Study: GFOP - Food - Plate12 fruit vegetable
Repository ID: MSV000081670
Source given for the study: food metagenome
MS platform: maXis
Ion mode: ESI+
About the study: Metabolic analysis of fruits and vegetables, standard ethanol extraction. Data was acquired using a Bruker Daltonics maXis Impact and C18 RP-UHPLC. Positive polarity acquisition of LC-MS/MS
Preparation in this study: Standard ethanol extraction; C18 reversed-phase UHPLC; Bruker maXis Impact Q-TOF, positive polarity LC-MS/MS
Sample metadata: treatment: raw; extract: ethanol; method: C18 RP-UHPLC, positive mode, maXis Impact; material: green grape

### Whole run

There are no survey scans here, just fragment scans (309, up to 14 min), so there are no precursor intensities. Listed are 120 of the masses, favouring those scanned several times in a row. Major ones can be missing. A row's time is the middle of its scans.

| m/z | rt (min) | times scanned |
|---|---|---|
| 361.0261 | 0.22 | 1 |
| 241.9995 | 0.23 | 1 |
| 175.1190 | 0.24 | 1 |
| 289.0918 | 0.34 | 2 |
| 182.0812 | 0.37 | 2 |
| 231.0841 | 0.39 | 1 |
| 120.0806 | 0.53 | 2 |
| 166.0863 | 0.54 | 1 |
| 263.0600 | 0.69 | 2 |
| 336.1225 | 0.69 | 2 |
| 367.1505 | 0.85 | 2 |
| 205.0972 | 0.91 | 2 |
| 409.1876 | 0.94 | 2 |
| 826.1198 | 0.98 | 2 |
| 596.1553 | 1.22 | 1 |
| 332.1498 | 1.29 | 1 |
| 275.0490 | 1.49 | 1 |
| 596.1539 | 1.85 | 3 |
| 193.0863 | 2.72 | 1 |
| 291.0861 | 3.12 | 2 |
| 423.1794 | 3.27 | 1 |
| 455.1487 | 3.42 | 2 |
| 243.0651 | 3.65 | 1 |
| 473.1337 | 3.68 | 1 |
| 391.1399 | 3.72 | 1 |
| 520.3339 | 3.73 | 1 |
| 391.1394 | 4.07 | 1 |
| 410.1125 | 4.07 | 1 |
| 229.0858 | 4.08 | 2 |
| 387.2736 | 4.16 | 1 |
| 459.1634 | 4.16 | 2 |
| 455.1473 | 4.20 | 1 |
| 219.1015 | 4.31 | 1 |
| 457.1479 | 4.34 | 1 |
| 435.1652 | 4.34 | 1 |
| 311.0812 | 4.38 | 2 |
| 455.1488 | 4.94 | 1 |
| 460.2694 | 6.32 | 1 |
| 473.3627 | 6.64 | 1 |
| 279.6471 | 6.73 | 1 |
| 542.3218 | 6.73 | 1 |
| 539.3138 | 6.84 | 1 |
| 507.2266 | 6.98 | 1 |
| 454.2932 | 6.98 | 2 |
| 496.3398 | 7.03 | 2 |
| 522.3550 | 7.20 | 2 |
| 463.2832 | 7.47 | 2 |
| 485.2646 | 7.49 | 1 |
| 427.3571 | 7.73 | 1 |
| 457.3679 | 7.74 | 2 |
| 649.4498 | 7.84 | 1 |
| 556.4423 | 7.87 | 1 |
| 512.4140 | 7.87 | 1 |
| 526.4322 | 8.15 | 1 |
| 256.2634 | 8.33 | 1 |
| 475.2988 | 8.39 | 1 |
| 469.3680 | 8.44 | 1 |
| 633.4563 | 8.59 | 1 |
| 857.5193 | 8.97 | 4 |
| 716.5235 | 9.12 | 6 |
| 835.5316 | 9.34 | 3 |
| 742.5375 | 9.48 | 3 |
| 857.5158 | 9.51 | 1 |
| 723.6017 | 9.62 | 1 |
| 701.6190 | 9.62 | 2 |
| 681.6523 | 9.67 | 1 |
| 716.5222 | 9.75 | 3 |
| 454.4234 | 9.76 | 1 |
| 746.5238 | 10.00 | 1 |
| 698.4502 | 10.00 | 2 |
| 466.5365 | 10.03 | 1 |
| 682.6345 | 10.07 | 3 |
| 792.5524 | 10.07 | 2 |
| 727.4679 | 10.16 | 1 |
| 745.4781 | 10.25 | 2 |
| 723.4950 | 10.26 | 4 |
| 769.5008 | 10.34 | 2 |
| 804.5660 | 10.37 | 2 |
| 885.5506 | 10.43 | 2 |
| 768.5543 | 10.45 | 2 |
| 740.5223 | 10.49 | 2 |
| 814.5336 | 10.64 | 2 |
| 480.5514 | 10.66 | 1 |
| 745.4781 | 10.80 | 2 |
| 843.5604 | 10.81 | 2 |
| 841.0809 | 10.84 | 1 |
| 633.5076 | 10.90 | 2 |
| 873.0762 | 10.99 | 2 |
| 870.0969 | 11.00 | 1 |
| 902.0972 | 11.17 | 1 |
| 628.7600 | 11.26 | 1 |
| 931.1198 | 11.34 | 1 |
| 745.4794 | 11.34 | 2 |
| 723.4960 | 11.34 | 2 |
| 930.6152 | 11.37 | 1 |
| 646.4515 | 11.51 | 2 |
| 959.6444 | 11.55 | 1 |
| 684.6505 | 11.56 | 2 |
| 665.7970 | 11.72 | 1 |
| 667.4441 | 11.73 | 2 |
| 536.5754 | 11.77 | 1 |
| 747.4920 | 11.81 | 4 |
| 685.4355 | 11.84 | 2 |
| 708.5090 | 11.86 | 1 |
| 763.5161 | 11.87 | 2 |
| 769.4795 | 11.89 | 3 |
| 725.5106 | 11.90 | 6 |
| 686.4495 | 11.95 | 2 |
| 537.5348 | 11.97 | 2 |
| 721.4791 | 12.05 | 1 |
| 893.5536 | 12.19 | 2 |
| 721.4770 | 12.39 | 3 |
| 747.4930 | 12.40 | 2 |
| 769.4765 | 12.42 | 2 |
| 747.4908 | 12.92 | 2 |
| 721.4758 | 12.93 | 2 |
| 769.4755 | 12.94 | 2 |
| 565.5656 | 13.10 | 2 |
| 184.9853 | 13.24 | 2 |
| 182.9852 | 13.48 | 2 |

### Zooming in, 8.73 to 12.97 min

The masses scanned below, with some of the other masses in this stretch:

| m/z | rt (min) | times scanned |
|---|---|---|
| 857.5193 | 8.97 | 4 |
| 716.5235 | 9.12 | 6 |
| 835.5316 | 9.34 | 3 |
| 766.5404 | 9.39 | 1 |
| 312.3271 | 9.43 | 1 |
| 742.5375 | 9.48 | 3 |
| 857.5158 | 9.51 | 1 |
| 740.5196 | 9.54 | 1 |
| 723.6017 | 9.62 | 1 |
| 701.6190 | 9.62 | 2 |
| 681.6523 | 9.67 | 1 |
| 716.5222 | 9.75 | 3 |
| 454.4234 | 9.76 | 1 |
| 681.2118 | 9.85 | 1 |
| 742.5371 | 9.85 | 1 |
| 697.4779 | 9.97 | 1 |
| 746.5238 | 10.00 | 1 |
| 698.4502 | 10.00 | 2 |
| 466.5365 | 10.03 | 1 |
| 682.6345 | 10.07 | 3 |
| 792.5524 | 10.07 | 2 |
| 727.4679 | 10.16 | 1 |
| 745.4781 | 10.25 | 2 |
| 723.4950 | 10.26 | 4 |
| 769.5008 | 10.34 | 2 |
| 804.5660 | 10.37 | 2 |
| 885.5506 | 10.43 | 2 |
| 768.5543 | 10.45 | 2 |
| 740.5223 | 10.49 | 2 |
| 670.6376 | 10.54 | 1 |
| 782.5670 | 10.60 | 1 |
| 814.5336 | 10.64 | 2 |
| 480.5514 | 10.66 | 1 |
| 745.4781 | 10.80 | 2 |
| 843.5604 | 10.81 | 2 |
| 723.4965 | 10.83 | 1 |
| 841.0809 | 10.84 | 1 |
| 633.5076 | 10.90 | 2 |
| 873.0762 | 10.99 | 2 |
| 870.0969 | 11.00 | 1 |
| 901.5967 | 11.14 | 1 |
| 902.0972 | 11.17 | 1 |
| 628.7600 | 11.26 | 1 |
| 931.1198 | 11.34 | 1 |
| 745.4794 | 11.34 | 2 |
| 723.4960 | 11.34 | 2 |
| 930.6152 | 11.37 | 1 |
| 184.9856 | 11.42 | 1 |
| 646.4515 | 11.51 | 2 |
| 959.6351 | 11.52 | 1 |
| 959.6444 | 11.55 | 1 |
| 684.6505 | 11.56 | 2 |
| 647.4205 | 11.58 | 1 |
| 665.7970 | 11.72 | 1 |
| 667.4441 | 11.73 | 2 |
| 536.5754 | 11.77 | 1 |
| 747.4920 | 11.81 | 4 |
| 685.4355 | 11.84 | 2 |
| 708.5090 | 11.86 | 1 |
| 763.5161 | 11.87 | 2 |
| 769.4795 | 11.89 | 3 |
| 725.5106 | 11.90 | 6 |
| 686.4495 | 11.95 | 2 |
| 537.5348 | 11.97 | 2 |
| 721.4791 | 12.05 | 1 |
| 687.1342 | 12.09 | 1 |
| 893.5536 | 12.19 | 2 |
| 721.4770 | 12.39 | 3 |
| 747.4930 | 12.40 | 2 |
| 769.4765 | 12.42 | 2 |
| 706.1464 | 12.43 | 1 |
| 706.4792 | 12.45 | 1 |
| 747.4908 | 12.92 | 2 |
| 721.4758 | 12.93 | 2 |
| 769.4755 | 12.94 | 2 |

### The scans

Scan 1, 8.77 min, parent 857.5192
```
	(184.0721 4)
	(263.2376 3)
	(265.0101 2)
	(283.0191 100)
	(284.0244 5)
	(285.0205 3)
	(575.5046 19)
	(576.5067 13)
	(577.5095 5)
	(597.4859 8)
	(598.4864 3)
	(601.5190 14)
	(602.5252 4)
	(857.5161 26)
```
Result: C43H79NaO13P+; most likely C43H79O13P as [M+Na]+. No structure assigned.
Annotated peaks:
  857.5161: C43H79NaO13P+ precursor
  601.5190: C39H69O4+
  575.5046: C37H67O4+
  283.0191: C6H13NaO9P+

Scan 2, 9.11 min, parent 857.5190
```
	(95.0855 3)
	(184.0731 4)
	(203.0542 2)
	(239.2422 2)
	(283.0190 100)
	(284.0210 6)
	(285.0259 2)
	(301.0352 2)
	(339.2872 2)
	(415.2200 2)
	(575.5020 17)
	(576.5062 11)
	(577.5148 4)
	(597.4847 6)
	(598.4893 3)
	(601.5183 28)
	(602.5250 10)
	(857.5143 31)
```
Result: C43H79NaO13P+; most likely C43H79O13P as [M+Na]+. No structure assigned.
Annotated peaks:
  857.5143: C43H79NaO13P+ precursor
  601.5183: C39H69O4+
  577.5148: C35H70NaO4+
  283.0190: C6H13NaO9P+

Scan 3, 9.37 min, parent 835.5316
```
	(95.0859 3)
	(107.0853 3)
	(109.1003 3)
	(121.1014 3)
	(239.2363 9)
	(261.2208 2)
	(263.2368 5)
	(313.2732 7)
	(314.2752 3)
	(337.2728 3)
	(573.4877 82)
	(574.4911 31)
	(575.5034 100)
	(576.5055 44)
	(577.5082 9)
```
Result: Tentatively the lipid PI 34:2 (C43H79O13P, [M+H]+).
Annotated peaks:
  575.5034: C37H67O4+
  573.4877: C37H65O4+
  313.2732: C19H37O3+
  263.2368: C18H31O+
  239.2363: C16H31O+

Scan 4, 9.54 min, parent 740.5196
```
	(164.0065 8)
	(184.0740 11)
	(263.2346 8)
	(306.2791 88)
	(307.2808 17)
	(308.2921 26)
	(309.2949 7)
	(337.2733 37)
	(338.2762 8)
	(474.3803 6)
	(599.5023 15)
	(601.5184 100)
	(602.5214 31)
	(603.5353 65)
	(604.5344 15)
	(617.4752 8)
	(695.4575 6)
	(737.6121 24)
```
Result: Composition C41H75NO8P+; not identified further.
Annotated peaks:
  603.5353: C39H71O4+
  601.5184: C39H69O4+
  599.5023: C39H67O4+
  337.2733: C21H37O3+
  306.2791: C20H36NO+
  184.0740: C5H15NO4P+

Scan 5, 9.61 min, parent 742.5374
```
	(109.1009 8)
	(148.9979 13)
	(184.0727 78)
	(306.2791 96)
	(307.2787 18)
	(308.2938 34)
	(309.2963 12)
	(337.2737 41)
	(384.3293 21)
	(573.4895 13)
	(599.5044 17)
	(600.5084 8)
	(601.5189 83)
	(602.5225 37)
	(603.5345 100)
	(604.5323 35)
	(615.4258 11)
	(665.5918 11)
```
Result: Composition C41H77NO8P+; not identified further. Likely class: Glycerophospholipids.
Annotated peaks:
  615.4258: C33H62NO7P+•
  603.5345: C39H71O4+
  601.5189: C39H69O4+
  599.5044: C39H67O4+
  573.4895: C40H63NO+•
  337.2737: C21H37O3+
  308.2938: C20H38NO+
  306.2791: C20H36NO+
  184.0727: C5H15NO4P+
  109.1009: C8H13+

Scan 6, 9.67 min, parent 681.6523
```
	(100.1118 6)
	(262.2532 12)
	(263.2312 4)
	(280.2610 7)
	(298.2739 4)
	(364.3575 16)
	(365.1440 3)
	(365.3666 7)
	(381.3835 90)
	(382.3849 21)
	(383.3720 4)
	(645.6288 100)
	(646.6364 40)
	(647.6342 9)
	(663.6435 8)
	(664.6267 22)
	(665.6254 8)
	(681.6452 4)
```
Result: C42H85N2O4+; most likely C42H84N2O4 as [M+H]+. No structure assigned.
Annotated peaks:
  681.6452: C42H85N2O4+ precursor
  645.6288: C42H81N2O2+ loss of 2 H2O
  381.3835: C24H49N2O+
  364.3575: C24H46NO+
  298.2739: C18H36NO2+
  262.2532: C18H32N+
  100.1118: C6H14N+
Ranked candidates for C42H84N2O4 [M+H]+:
  0.51 CCCCCCC(O)CCCCCCCCCCC(=O)NCCCCCCNC(=O)CCCCCCCCCCC(O)CCCCCC
  0.04 CCCCCCCCC(O)CCCCCCCCC(=O)NCCCCCCNC(=O)CCCCCCCCC(O)CCCCCCCC
  0.45 not listed

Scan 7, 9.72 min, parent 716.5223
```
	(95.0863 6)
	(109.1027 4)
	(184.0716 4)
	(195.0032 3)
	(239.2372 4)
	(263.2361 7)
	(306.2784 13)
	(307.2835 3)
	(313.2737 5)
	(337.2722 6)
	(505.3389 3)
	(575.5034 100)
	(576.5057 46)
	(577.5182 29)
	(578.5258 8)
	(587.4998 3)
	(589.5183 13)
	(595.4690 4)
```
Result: phosphatidylethanolamine; PE 34:2; C39H74NO8P; [M+H]+. Only the total of carbons and double bonds is known.
Annotated peaks:
  595.4690: C32H68O7P+
  589.5183: C38H69O4+
  577.5182: C37H69O4+
  575.5034: C37H67O4+
  337.2722: C21H37O3+
  313.2737: C19H37O3+
  306.2784: C20H36NO+
  263.2361: C18H31O+
  95.0863: C7H11+

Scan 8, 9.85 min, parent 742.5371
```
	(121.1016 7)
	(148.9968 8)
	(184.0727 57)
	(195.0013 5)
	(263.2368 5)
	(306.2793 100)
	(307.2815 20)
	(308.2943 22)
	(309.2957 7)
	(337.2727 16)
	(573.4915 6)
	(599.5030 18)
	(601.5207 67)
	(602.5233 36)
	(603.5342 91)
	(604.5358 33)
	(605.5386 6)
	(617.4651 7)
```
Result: Composition C41H77NO8P+; not identified further.
Annotated peaks:
  603.5342: C39H71O4+
  599.5030: C39H67O4+
  337.2727: C21H37O3+
  308.2943: C20H38NO+
  306.2793: C20H36NO+
  263.2368: C18H31O+
  184.0727: C5H15NO4P+
  121.1016: C9H13+

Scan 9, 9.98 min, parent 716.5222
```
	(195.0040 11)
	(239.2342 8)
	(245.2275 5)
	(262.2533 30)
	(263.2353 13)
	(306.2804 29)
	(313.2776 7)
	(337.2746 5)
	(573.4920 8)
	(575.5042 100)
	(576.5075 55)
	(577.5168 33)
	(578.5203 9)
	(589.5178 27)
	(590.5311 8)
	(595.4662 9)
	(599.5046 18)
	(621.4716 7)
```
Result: Level 3: PE 34:2 | C39H74NO8P | [M+H]+. Only the total of carbons and double bonds is known.
Annotated peaks:
  589.5178: C38H69O4+
  577.5168: C37H69O4+
  575.5042: C37H67O4+
  262.2533: C18H32N+

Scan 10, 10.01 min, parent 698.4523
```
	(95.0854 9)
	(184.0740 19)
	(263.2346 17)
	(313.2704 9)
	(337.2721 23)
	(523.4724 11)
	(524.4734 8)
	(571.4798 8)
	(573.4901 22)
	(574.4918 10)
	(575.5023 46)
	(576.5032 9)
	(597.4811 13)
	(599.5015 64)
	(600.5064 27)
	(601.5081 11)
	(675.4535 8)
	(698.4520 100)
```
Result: Small ions: 95.0854 C7H11+.

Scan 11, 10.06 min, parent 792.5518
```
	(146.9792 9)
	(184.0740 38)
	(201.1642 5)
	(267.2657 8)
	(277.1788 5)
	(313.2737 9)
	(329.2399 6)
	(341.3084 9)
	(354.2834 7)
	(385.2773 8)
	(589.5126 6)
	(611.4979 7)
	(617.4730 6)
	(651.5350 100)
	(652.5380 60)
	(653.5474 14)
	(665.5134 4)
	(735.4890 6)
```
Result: Composition C45H79NO8P+; not identified further.
Annotated peaks:
  653.5474: C43H73O4+
  651.5350: C43H71O4+
  611.4979: C33H72O7P+
  313.2737: C19H37O3+
  277.1788: C17H25O3+
  201.1642: C15H21+
  184.0740: C5H15NO4P+

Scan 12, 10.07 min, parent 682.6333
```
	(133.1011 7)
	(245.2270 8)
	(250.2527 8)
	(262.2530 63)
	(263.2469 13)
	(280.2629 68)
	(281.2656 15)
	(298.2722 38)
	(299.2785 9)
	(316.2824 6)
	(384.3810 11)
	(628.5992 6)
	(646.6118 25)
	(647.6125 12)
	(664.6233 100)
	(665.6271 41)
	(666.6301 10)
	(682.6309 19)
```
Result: C42H84NO5+; most likely C42H83NO5 as [M+H]+. No structure assigned.
Annotated peaks:
  682.6309: C42H84NO5+ precursor
  664.6233: C42H82NO4+ loss of H2O
  646.6118: C42H80NO3+ loss of 2 H2O
  280.2629: C18H34NO+
  262.2530: C18H32N+
  250.2527: C17H32N+
  245.2270: C18H29+
  133.1011: C10H13+

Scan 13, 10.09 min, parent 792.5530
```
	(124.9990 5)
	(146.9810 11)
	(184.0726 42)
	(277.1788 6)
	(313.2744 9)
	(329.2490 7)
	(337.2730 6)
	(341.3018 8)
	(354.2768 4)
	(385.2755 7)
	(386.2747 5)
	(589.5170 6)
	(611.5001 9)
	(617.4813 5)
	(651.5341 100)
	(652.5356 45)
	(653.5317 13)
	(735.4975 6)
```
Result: Composition C45H79NO8P+; not identified further.
Annotated peaks:
  651.5341: C43H71O4+
  611.5001: C33H72O7P+
  589.5170: C38H69O4+
  354.2768: C17H41NO4P+
  337.2730: C21H37O3+
  313.2744: C19H37O3+
  277.1788: C17H25O3+
  184.0726: C5H15NO4P+
  124.9990: C2H6O4P+

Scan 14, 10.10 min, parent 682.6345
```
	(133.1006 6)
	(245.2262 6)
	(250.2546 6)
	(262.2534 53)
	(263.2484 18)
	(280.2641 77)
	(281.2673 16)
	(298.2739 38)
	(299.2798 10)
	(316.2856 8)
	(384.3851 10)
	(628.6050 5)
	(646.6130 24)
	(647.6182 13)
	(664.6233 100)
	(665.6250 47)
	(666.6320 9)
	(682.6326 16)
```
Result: C42H84NO5+; most likely C42H83NO5 as [M+H]+. No structure assigned.
Annotated peaks:
  682.6326: C42H84NO5+ precursor
  664.6233: C42H82NO4+ loss of H2O
  646.6130: C42H80NO3+ loss of 2 H2O
  298.2739: C18H36NO2+
  280.2641: C18H34NO+
  262.2534: C18H32N+
  245.2262: C18H29+
  133.1006: C10H13+

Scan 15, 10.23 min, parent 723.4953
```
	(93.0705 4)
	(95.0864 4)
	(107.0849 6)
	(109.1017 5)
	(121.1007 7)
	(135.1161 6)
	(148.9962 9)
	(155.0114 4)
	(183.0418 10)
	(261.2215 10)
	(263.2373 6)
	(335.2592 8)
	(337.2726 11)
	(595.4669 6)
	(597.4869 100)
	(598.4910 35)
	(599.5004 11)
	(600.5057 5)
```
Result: C41H72O8P+; most likely C41H71O8P as [M+H]+. No structure assigned.
Annotated peaks:
  599.5004: C39H67O4+
  597.4869: C39H65O4+
  337.2726: C21H37O3+
  263.2373: C18H31O+
  261.2215: C18H29O+
  183.0418: C5H12O5P+
  135.1161: C10H15+
  121.1007: C9H13+
  109.1017: C8H13+
  107.0849: C8H11+
  93.0705: C7H9+
Ranked candidates for C41H71O8P [M+H]+:
  0.47 CCC=CCC=CCC=CCCCCCCCC(=O)OC(COC(=O)CCCCCCCC=CCC=CCCCCC)COP(=O)(O)OCC
  0.53 not listed

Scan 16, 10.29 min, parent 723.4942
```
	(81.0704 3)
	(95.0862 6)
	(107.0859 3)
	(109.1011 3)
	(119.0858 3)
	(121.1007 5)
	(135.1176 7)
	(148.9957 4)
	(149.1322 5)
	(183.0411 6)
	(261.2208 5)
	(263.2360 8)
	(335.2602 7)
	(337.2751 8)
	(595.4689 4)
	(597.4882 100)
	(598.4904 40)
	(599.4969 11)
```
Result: C41H72O8P+; most likely C41H71O8P as [M+H]+. No structure assigned.
Annotated peaks:
  597.4882: C39H65O4+
  263.2360: C18H31O+
  261.2208: C18H29O+
  183.0411: C5H12O5P+
  149.1322: C11H17+
  121.1007: C9H13+
  95.0862: C7H11+
Ranked candidates for C41H71O8P [M+H]+:
  0.47 CCC=CCC=CCC=CCCCCCCCC(=O)OC(COC(=O)CCCCCCCC=CCC=CCCCCC)COP(=O)(O)OCC
  0.53 not listed

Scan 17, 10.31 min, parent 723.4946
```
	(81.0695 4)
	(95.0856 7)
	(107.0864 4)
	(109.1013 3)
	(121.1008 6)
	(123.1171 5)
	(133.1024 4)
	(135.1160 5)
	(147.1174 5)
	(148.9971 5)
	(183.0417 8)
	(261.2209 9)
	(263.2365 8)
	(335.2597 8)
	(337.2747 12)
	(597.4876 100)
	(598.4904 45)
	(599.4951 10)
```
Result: C41H72O8P+; most likely C41H71O8P as [M+H]+. No structure assigned.
Annotated peaks:
  597.4876: C39H65O4+
  263.2365: C18H31O+
  261.2209: C18H29O+
  183.0417: C5H12O5P+
  147.1174: C11H15+
  135.1160: C10H15+
  123.1171: C9H15+
  121.1008: C9H13+
  95.0856: C7H11+
Ranked candidates for C41H71O8P [M+H]+:
  0.47 CCC=CCC=CCC=CCCCCCCCC(=O)OC(COC(=O)CCCCCCCC=CCC=CCCCCC)COP(=O)(O)OCC
  0.53 not listed

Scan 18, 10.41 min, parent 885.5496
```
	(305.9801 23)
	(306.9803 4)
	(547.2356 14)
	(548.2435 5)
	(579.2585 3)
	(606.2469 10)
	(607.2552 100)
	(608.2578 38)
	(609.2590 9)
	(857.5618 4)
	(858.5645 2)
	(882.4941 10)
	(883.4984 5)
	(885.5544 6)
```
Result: C55H73N4O6+; most likely C55H72N4O6 as [M+H]+. No structure assigned. Likely class: Tetrapyrroles and derivatives.
Annotated peaks:
  885.5544: C55H73N4O6+ precursor
  607.2552: C35H35N4O6+
  606.2469: C35H34N4O6+•
  548.2435: C35H34NO5+
  547.2356: C35H33NO5+•

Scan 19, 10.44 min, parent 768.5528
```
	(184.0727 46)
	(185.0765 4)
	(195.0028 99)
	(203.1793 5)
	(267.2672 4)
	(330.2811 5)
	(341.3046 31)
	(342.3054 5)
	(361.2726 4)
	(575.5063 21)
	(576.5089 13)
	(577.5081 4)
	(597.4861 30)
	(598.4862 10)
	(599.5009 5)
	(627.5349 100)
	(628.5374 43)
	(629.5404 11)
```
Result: Composition C43H79NO8P+; not identified further.
Annotated peaks:
  627.5349: C41H71O4+
  599.5009: C39H67O4+
  576.5089: C33H71NO4P+
  575.5063: C40H65NO+•
  361.2726: C23H37O3+
  341.3046: C21H41O3+
  203.1793: C15H23+
  184.0727: C5H15NO4P+

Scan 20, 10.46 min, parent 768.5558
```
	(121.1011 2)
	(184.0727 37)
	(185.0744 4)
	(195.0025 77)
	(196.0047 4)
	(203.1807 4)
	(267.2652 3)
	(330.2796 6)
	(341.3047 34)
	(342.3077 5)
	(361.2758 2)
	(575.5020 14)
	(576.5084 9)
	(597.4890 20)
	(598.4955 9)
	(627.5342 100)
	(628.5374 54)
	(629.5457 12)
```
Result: Composition C43H79NO8P+; not identified further.
Annotated peaks:
  627.5342: C41H71O4+
  575.5020: C37H67O4+
  341.3047: C21H41O3+
  330.2796: C22H36NO+
  184.0727: C5H15NO4P+

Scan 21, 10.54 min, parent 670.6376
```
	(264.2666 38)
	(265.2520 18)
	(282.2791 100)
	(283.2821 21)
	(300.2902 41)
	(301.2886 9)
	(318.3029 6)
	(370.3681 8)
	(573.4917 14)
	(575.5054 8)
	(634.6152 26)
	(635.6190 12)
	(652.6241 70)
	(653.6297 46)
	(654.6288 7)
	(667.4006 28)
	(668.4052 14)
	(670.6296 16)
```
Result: C41H84NO5+; most likely C41H83NO5 as [M+H]+. No structure assigned.
Annotated peaks:
  670.6296: C41H84NO5+ precursor
  652.6241: C41H82NO4+ loss of H2O
  370.3681: C23H48NO2+
  301.2886: C22H37+
  300.2902: C18H38NO2+
  282.2791: C18H36NO+
  265.2520: C18H33O+

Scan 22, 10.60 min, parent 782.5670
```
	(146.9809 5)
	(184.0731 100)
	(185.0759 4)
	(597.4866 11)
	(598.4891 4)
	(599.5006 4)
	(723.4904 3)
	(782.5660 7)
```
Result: Tentative composition C44H81NO8P+. Likely class: Glycerophospholipids.
Annotated peaks:
  782.5660: C44H81NO8P+ precursor
  599.5006: C39H67O4+
  184.0731: C5H15NO4P+

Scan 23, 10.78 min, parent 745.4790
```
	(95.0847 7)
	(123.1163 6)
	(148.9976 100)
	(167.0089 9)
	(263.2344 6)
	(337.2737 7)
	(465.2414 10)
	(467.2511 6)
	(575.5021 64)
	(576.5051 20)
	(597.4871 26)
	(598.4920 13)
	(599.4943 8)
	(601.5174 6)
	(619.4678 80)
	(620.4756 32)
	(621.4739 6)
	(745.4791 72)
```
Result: C41H71NaO8P+; most likely C41H71O8P as [M+Na]+. No structure assigned. Likely class: Glycerophospholipids.
Annotated peaks:
  745.4791: C41H71NaO8P+ precursor
  597.4871: C39H65O4+
  467.2511: C23H41NaO6P+
  337.2737: C21H37O3+
  263.2344: C16H32NaO+
  148.9976: C2H7NaO4P+
  123.1163: C9H15+
  95.0847: C7H11+

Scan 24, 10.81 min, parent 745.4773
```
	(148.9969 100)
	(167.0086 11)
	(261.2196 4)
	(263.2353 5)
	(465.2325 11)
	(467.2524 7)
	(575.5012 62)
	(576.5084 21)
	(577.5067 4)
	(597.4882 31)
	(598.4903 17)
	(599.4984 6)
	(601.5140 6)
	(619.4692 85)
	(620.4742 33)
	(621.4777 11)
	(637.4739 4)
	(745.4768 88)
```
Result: C41H71NaO8P+; most likely C41H71O8P as [M+Na]+. No structure assigned.
Annotated peaks:
  745.4768: C41H71NaO8P+ precursor
  599.4984: C37H68NaO4+
  598.4903: C37H67NaO4+•
  597.4882: C39H65O4+
  467.2524: C23H41NaO6P+
  167.0086: C2H9NaO5P+
  148.9969: C2H7NaO4P+

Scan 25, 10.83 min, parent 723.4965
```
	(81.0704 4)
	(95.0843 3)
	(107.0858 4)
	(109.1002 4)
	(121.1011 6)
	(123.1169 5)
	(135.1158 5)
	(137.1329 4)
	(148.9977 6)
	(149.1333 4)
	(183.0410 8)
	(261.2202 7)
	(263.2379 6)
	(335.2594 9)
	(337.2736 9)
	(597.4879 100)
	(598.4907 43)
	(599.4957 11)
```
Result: Appears at about the same time as scan 23, and the two masses fit one molecule, C41H71O8P, as [M+Na]+ there and [M+H]+ here. So this ion is probably C41H72O8P+.
Annotated peaks:
  597.4879: C39H65O4+
  337.2736: C21H37O3+
  261.2202: C18H29O+
  183.0410: C5H12O5P+
  135.1158: C10H15+
  123.1169: C9H15+
  121.1011: C9H13+
  109.1002: C8H13+
  107.0858: C8H11+
Ranked candidates for C41H71O8P [M+H]+:
  0.47 CCC=CCC=CCC=CCCCCCCCC(=O)OC(COC(=O)CCCCCCCC=CCC=CCCCCC)COP(=O)(O)OCC
  0.53 not listed

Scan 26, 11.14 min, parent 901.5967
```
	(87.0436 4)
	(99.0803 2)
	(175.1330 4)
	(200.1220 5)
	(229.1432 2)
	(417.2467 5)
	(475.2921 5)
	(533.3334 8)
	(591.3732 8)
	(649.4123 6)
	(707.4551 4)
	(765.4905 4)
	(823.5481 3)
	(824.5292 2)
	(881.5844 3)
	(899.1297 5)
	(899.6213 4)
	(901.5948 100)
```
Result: Mass differences fit C6H6 to 823.5481. Small ions: 99.0803 C6H11O+, 87.0436 C4H7O2+.

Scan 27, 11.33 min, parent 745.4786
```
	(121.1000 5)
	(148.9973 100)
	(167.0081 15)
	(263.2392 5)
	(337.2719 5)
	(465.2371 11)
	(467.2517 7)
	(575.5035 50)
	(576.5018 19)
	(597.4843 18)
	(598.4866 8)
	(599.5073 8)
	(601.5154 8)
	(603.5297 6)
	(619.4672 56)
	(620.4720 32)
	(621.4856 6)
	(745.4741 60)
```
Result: C41H71NaO8P+; most likely C41H71O8P as [M+Na]+. No structure assigned. Another ion of the same compound would help confirm this.
Annotated peaks:
  745.4741: C41H71NaO8P+ precursor
  621.4856: C39H66NaO4+
  597.4843: C37H66NaO4+
  575.5035: C37H67O4+
  467.2517: C23H41NaO6P+
  465.2371: C23H39NaO6P+
  337.2719: C19H38NaO3+
  167.0081: C2H9NaO5P+
  148.9973: C2H7NaO4P+
  121.1000: C9H13+

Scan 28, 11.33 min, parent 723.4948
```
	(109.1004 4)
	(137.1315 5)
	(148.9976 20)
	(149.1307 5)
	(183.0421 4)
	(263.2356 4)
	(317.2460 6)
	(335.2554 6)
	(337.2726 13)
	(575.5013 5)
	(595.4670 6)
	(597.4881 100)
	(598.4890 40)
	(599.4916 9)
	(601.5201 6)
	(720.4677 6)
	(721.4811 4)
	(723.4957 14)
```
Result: Appears at about the same time as scan 27, and together they fit one molecule, C41H71O8P, as [M+Na]+ there and [M+H]+ here. That would make the ion C41H72O8P+.
Annotated peaks:
  723.4957: C41H72O8P+ precursor
  601.5201: C39H69O4+
  597.4881: C39H65O4+
  575.5013: C37H67O4+
  337.2726: C21H37O3+
  317.2460: C21H33O2+
  263.2356: C18H31O+
  183.0421: C5H12O5P+
  137.1315: C10H17+
  109.1004: C8H13+
Ranked candidates for C41H71O8P [M+H]+:
  0.47 CCC=CCC=CCC=CCCCCCCCC(=O)OC(COC(=O)CCCCCCCC=CCC=CCCCCC)COP(=O)(O)OCC
  0.53 not listed

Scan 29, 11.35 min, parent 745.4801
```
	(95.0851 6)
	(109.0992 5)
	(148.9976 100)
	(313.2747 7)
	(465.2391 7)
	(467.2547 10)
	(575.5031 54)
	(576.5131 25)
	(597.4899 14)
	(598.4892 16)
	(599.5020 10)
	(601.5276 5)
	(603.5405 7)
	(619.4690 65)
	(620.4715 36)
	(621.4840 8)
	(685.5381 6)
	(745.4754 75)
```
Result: C41H71NaO8P+; most likely C41H71O8P as [M+Na]+. No structure assigned. Another ion of the same compound would help confirm this.
Annotated peaks:
  745.4754: C41H71NaO8P+ precursor
  621.4840: C39H66NaO4+
  575.5031: C37H67O4+
  467.2547: C25H40O6P+
  465.2391: C25H38O6P+
  148.9976: C2H7NaO4P+
  95.0851: C7H11+

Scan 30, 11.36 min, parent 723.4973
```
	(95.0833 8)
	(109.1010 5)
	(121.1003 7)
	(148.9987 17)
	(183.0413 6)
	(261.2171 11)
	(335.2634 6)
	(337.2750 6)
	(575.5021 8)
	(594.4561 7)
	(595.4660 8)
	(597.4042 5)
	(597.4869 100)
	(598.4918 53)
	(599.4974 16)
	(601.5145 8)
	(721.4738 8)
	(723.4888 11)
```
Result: Elutes with scan 27, and the two masses fit one molecule, C41H71O8P, as [M+Na]+ there and [M+H]+ here. So this ion is probably C41H72O8P+.
Annotated peaks:
  723.4888: C41H72O8P+ precursor
  597.4869: C39H65O4+
  575.5021: C37H67O4+
  183.0413: C5H12O5P+
  148.9987: C4H6O4P+
  121.1003: C9H13+
  109.1010: C8H13+
Ranked candidates for C41H71O8P [M+H]+:
  0.47 CCC=CCC=CCC=CCCCCCCCC(=O)OC(COC(=O)CCCCCCCC=CCC=CCCCCC)COP(=O)(O)OCC
  0.53 not listed

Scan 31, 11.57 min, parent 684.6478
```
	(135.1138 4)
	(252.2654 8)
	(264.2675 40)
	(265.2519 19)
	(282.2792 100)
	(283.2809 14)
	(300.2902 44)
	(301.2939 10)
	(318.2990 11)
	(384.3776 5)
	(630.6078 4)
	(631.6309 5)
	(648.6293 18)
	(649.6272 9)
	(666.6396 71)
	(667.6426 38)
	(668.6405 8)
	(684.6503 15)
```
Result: Tentatively the lipid Cer 42:0;O4 (C42H85NO5, [M+H]+).
Annotated peaks:
  684.6503: C42H86NO5+ precursor
  666.6396: C42H84NO4+ loss of H2O
  648.6293: C42H82NO3+ loss of 2 H2O
  318.2990: C18H40NO3+
  300.2902: C18H38NO2+
  282.2792: C18H36NO+
  265.2519: C18H33O+
  264.2675: C18H34N+

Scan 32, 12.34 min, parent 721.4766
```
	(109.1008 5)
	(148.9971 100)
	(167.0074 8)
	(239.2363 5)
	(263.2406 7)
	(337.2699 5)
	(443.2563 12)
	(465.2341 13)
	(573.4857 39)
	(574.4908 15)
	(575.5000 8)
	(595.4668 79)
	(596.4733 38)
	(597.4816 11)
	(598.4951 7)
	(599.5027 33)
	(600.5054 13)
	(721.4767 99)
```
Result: C39H71NaO8P+; most likely C39H71O8P as [M+Na]+. No structure assigned. Likely class: Glycerophospholipids.
Annotated peaks:
  721.4767: C39H71NaO8P+ precursor
  575.5000: C35H68NaO4+
  443.2563: C23H40O6P+
  337.2699: C19H38NaO3+
  239.2363: C16H31O+
  167.0074: C2H9NaO5P+
  148.9971: C2H7NaO4P+
  109.1008: C8H13+

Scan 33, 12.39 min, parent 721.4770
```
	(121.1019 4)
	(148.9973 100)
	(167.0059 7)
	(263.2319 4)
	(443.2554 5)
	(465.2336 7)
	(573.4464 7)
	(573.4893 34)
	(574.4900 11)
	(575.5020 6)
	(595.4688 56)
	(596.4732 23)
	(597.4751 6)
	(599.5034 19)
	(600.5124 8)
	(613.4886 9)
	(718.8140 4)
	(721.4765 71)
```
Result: C39H71NaO8P+; most likely C39H71O8P as [M+Na]+. No structure assigned.
Annotated peaks:
  721.4765: C39H71NaO8P+ precursor
  573.4464: C34H62NaO5+
  443.2554: C23H40O6P+
  148.9973: C2H7NaO4P+

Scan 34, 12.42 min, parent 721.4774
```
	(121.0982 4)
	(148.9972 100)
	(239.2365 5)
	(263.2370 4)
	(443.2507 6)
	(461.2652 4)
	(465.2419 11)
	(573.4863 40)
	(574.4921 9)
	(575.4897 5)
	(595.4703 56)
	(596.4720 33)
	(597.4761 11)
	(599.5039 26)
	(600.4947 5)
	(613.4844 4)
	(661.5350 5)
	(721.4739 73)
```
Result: C39H71NaO8P+; most likely C39H71O8P as [M+Na]+. No structure assigned.
Annotated peaks:
  721.4739: C39H71NaO8P+ precursor
  263.2370: C18H31O+
  239.2365: C16H31O+
  148.9972: C2H7NaO4P+

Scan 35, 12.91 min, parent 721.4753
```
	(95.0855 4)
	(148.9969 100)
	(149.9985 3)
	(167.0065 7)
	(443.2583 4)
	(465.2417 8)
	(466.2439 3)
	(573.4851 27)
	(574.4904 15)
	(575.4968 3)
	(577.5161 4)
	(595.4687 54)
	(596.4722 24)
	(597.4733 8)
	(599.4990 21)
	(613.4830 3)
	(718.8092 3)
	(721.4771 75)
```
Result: C39H71NaO8P+; most likely C39H71O8P as [M+Na]+. No structure assigned.
Annotated peaks:
  721.4771: C39H71NaO8P+ precursor
  599.4990: C37H68NaO4+
  148.9969: C2H7NaO4P+
  95.0855: C7H11+

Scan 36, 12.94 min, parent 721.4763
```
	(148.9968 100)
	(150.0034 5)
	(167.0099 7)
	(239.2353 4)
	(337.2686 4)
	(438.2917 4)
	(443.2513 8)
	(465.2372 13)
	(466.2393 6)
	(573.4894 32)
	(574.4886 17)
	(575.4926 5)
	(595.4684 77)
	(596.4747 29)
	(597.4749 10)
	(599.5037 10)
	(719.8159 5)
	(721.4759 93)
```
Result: C39H71NaO8P+; most likely C39H71O8P as [M+Na]+. No structure assigned.
Annotated peaks:
  721.4759: C39H71NaO8P+ precursor
  465.2372: C23H39NaO6P+
  443.2513: C21H41NaO6P+
  148.9968: C2H7NaO4P+

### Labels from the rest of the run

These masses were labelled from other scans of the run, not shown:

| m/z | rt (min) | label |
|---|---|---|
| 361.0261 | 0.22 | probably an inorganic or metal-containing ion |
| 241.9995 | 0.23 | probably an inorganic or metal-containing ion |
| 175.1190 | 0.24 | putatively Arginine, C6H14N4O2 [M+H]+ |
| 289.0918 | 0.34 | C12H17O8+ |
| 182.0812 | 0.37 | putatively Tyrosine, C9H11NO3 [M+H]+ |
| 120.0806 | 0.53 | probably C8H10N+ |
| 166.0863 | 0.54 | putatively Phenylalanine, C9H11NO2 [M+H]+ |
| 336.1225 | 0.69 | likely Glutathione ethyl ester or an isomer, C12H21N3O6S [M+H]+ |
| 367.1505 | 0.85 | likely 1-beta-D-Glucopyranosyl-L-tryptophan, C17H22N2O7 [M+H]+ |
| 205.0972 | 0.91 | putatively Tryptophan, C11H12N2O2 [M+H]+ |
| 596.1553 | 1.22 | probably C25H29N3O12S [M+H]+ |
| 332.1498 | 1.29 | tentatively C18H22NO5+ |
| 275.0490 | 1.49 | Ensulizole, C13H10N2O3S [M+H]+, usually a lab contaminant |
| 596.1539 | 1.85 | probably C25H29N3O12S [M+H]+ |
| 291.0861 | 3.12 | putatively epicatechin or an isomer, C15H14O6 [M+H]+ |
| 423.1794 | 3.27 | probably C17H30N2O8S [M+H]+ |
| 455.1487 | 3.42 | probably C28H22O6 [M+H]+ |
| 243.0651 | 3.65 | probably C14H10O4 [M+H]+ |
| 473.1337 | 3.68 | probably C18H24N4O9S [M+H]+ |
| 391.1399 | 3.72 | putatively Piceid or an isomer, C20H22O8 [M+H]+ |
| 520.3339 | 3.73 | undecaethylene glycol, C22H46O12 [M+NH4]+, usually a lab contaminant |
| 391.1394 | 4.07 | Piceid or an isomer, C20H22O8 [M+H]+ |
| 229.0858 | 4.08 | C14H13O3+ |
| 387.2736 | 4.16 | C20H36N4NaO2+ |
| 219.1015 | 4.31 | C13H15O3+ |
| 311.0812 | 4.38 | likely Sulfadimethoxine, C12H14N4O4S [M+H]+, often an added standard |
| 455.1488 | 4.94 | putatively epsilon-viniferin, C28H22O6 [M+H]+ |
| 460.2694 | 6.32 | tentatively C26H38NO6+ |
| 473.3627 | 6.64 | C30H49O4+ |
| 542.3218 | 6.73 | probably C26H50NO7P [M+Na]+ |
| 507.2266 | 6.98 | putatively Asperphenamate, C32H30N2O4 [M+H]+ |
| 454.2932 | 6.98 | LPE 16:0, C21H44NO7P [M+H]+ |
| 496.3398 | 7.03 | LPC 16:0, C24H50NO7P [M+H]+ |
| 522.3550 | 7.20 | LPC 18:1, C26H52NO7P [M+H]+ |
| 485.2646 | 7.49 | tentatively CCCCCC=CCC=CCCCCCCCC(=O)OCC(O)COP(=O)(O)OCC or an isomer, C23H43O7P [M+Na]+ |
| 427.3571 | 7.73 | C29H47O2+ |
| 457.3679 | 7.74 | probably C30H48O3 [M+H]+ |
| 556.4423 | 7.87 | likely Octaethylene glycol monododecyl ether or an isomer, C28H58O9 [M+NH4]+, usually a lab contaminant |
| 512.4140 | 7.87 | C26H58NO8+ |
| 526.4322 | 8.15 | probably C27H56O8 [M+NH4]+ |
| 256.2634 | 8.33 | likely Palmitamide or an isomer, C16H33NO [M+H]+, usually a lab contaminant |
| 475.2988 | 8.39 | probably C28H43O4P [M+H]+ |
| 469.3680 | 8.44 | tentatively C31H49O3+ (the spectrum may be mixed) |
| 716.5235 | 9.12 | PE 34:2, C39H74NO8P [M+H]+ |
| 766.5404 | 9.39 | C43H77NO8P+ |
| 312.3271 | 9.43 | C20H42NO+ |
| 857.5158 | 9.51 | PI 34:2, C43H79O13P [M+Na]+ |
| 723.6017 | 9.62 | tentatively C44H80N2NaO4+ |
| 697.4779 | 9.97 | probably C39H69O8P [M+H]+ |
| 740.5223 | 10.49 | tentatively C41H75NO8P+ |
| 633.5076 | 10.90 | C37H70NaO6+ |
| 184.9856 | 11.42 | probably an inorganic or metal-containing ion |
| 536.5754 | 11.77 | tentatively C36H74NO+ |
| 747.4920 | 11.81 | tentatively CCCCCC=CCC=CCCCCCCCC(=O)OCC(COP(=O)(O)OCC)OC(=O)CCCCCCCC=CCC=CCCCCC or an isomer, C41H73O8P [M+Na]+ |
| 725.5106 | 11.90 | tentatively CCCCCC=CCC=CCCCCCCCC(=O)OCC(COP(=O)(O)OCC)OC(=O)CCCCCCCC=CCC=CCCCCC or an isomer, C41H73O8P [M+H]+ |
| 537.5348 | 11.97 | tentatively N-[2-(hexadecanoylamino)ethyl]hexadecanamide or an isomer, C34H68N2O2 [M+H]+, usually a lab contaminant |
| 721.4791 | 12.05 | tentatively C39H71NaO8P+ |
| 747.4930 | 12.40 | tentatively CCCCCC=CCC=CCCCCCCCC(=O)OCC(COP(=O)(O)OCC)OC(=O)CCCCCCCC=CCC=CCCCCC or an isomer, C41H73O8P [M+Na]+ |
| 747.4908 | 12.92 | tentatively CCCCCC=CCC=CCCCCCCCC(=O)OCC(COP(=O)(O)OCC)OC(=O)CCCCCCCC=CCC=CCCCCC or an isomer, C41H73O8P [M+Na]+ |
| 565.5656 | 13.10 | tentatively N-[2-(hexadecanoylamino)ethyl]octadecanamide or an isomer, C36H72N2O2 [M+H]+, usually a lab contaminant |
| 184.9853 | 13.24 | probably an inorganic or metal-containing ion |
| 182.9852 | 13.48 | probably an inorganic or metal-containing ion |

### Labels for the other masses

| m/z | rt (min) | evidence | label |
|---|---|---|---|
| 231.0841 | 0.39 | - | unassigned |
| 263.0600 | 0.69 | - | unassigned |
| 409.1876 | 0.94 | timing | probably [2M+H]+ of the molecule that gives 205.0972 (putatively Tryptophan) |
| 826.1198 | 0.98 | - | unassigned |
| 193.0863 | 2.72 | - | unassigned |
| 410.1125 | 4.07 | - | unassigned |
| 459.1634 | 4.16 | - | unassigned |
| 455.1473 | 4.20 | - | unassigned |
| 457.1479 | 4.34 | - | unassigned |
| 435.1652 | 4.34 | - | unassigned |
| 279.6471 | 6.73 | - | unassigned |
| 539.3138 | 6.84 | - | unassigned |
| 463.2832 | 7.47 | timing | probably [M+H]+ of the molecule that gives 485.2646 (tentatively CCCCCC=CCC=CCCCCCCCC(=O)OCC(O)COP(=O)(O)OCC or an isomer) |
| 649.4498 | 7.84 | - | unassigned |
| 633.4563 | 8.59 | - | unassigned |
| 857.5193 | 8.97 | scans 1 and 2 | probably C43H79O13P [M+Na]+ |
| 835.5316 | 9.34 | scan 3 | tentatively PI 34:2, C43H79O13P [M+H]+ |
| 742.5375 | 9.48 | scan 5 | C41H77NO8P+ |
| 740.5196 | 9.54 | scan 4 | C41H75NO8P+ |
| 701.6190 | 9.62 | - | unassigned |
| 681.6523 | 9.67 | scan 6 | probably C42H84N2O4 [M+H]+ |
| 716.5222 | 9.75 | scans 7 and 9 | PE 34:2, C39H74NO8P [M+H]+ |
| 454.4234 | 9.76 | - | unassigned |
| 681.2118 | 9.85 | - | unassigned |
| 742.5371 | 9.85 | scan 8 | C41H77NO8P+ |
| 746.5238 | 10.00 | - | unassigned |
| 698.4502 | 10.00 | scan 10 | unassigned |
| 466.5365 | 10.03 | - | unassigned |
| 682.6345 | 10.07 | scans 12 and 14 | probably C42H83NO5 [M+H]+ |
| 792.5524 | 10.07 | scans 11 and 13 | C45H79NO8P+ |
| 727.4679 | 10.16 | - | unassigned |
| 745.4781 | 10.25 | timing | probably [M+Na]+ of the molecule that gives 723.4950 (C41H71O8P) |
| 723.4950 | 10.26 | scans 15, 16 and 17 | probably C41H71O8P [M+H]+ |
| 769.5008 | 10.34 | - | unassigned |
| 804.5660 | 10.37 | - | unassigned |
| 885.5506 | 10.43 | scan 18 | probably C55H72N4O6 [M+H]+ |
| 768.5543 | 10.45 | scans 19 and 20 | C43H79NO8P+ |
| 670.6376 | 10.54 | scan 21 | probably C41H83NO5 [M+H]+ |
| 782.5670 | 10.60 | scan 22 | tentatively C44H81NO8P+ |
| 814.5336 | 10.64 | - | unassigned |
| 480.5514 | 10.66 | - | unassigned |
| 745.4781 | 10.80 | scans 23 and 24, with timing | probably [M+Na]+ of the molecule that gives 723.4965 (C41H71O8P) |
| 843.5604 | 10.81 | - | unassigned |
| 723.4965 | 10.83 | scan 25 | probably C41H71O8P [M+H]+ |
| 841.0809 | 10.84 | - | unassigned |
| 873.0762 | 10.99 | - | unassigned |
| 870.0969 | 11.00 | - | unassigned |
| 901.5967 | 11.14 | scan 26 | unassigned |
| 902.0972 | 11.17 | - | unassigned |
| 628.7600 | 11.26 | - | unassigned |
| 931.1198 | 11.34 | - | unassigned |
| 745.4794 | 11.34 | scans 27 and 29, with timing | probably [M+Na]+ of the molecule that gives 723.4960 (C41H71O8P) |
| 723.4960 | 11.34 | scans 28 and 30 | probably C41H71O8P [M+H]+ |
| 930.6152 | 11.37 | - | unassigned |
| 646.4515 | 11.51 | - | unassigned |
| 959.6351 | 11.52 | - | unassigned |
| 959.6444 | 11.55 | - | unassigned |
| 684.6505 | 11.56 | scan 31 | tentatively Cer 42:0;O4, C42H85NO5 [M+H]+ |
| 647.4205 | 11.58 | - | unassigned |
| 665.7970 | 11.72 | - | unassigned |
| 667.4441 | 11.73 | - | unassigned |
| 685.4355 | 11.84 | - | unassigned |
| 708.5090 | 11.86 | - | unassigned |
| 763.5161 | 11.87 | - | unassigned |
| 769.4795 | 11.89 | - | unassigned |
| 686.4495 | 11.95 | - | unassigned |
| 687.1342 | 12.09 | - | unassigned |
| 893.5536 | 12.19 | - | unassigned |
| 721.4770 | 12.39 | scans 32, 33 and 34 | probably C39H71O8P [M+Na]+ |
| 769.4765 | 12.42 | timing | probably [M+2Na-H]+ of the molecule that gives 747.4930 (C41H73O8P) |
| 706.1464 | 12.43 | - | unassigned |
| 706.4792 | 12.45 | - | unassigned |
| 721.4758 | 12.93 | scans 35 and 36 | probably C39H71O8P [M+Na]+ |
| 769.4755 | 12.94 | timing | probably [M+2Na-H]+ of the molecule that gives 747.4908 (C41H73O8P) |

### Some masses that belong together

- At 0.91 min, 2 masses probably come from one molecule, putatively Tryptophan (C11H12N2O2): 205.0972 [M+H]+ and 409.1876 [2M+H]+.
- At 7.49 min, 2 masses probably come from one molecule, tentatively CCCCCC=CCC=CCCCCCCCC(=O)OCC(O)COP(=O)(O)OCC or an isomer (C23H43O7P): 485.2646 [M+Na]+ and 463.2832 [M+H]+.
- At 10.26 min, 2 masses probably come from one molecule, C41H71O8P: 723.4950 [M+H]+ and 745.4781 [M+Na]+.
- At 10.83 min, 2 masses probably come from one molecule, C41H71O8P: 723.4965 [M+H]+ and 745.4781 [M+Na]+.
- At 11.34 min, 2 masses probably come from one molecule, C41H71O8P: 723.4960 [M+H]+ and 745.4794 [M+Na]+.
- At 12.40 min, 2 masses probably come from one molecule, tentatively CCCCCC=CCC=CCCCCCCCC(=O)OCC(COP(=O)(O)OCC)OC(=O)CCCCCCCC=CCC=CCCCCC or an isomer (C41H73O8P): 747.4930 [M+Na]+ and 769.4765 [M+2Na-H]+.
- At 12.92 min, 2 masses probably come from one molecule, tentatively CCCCCC=CCC=CCCCCCCCC(=O)OCC(COP(=O)(O)OCC)OC(=O)CCCCCCCC=CCC=CCCCCC or an isomer (C41H73O8P): 747.4908 [M+Na]+ and 769.4755 [M+2Na-H]+.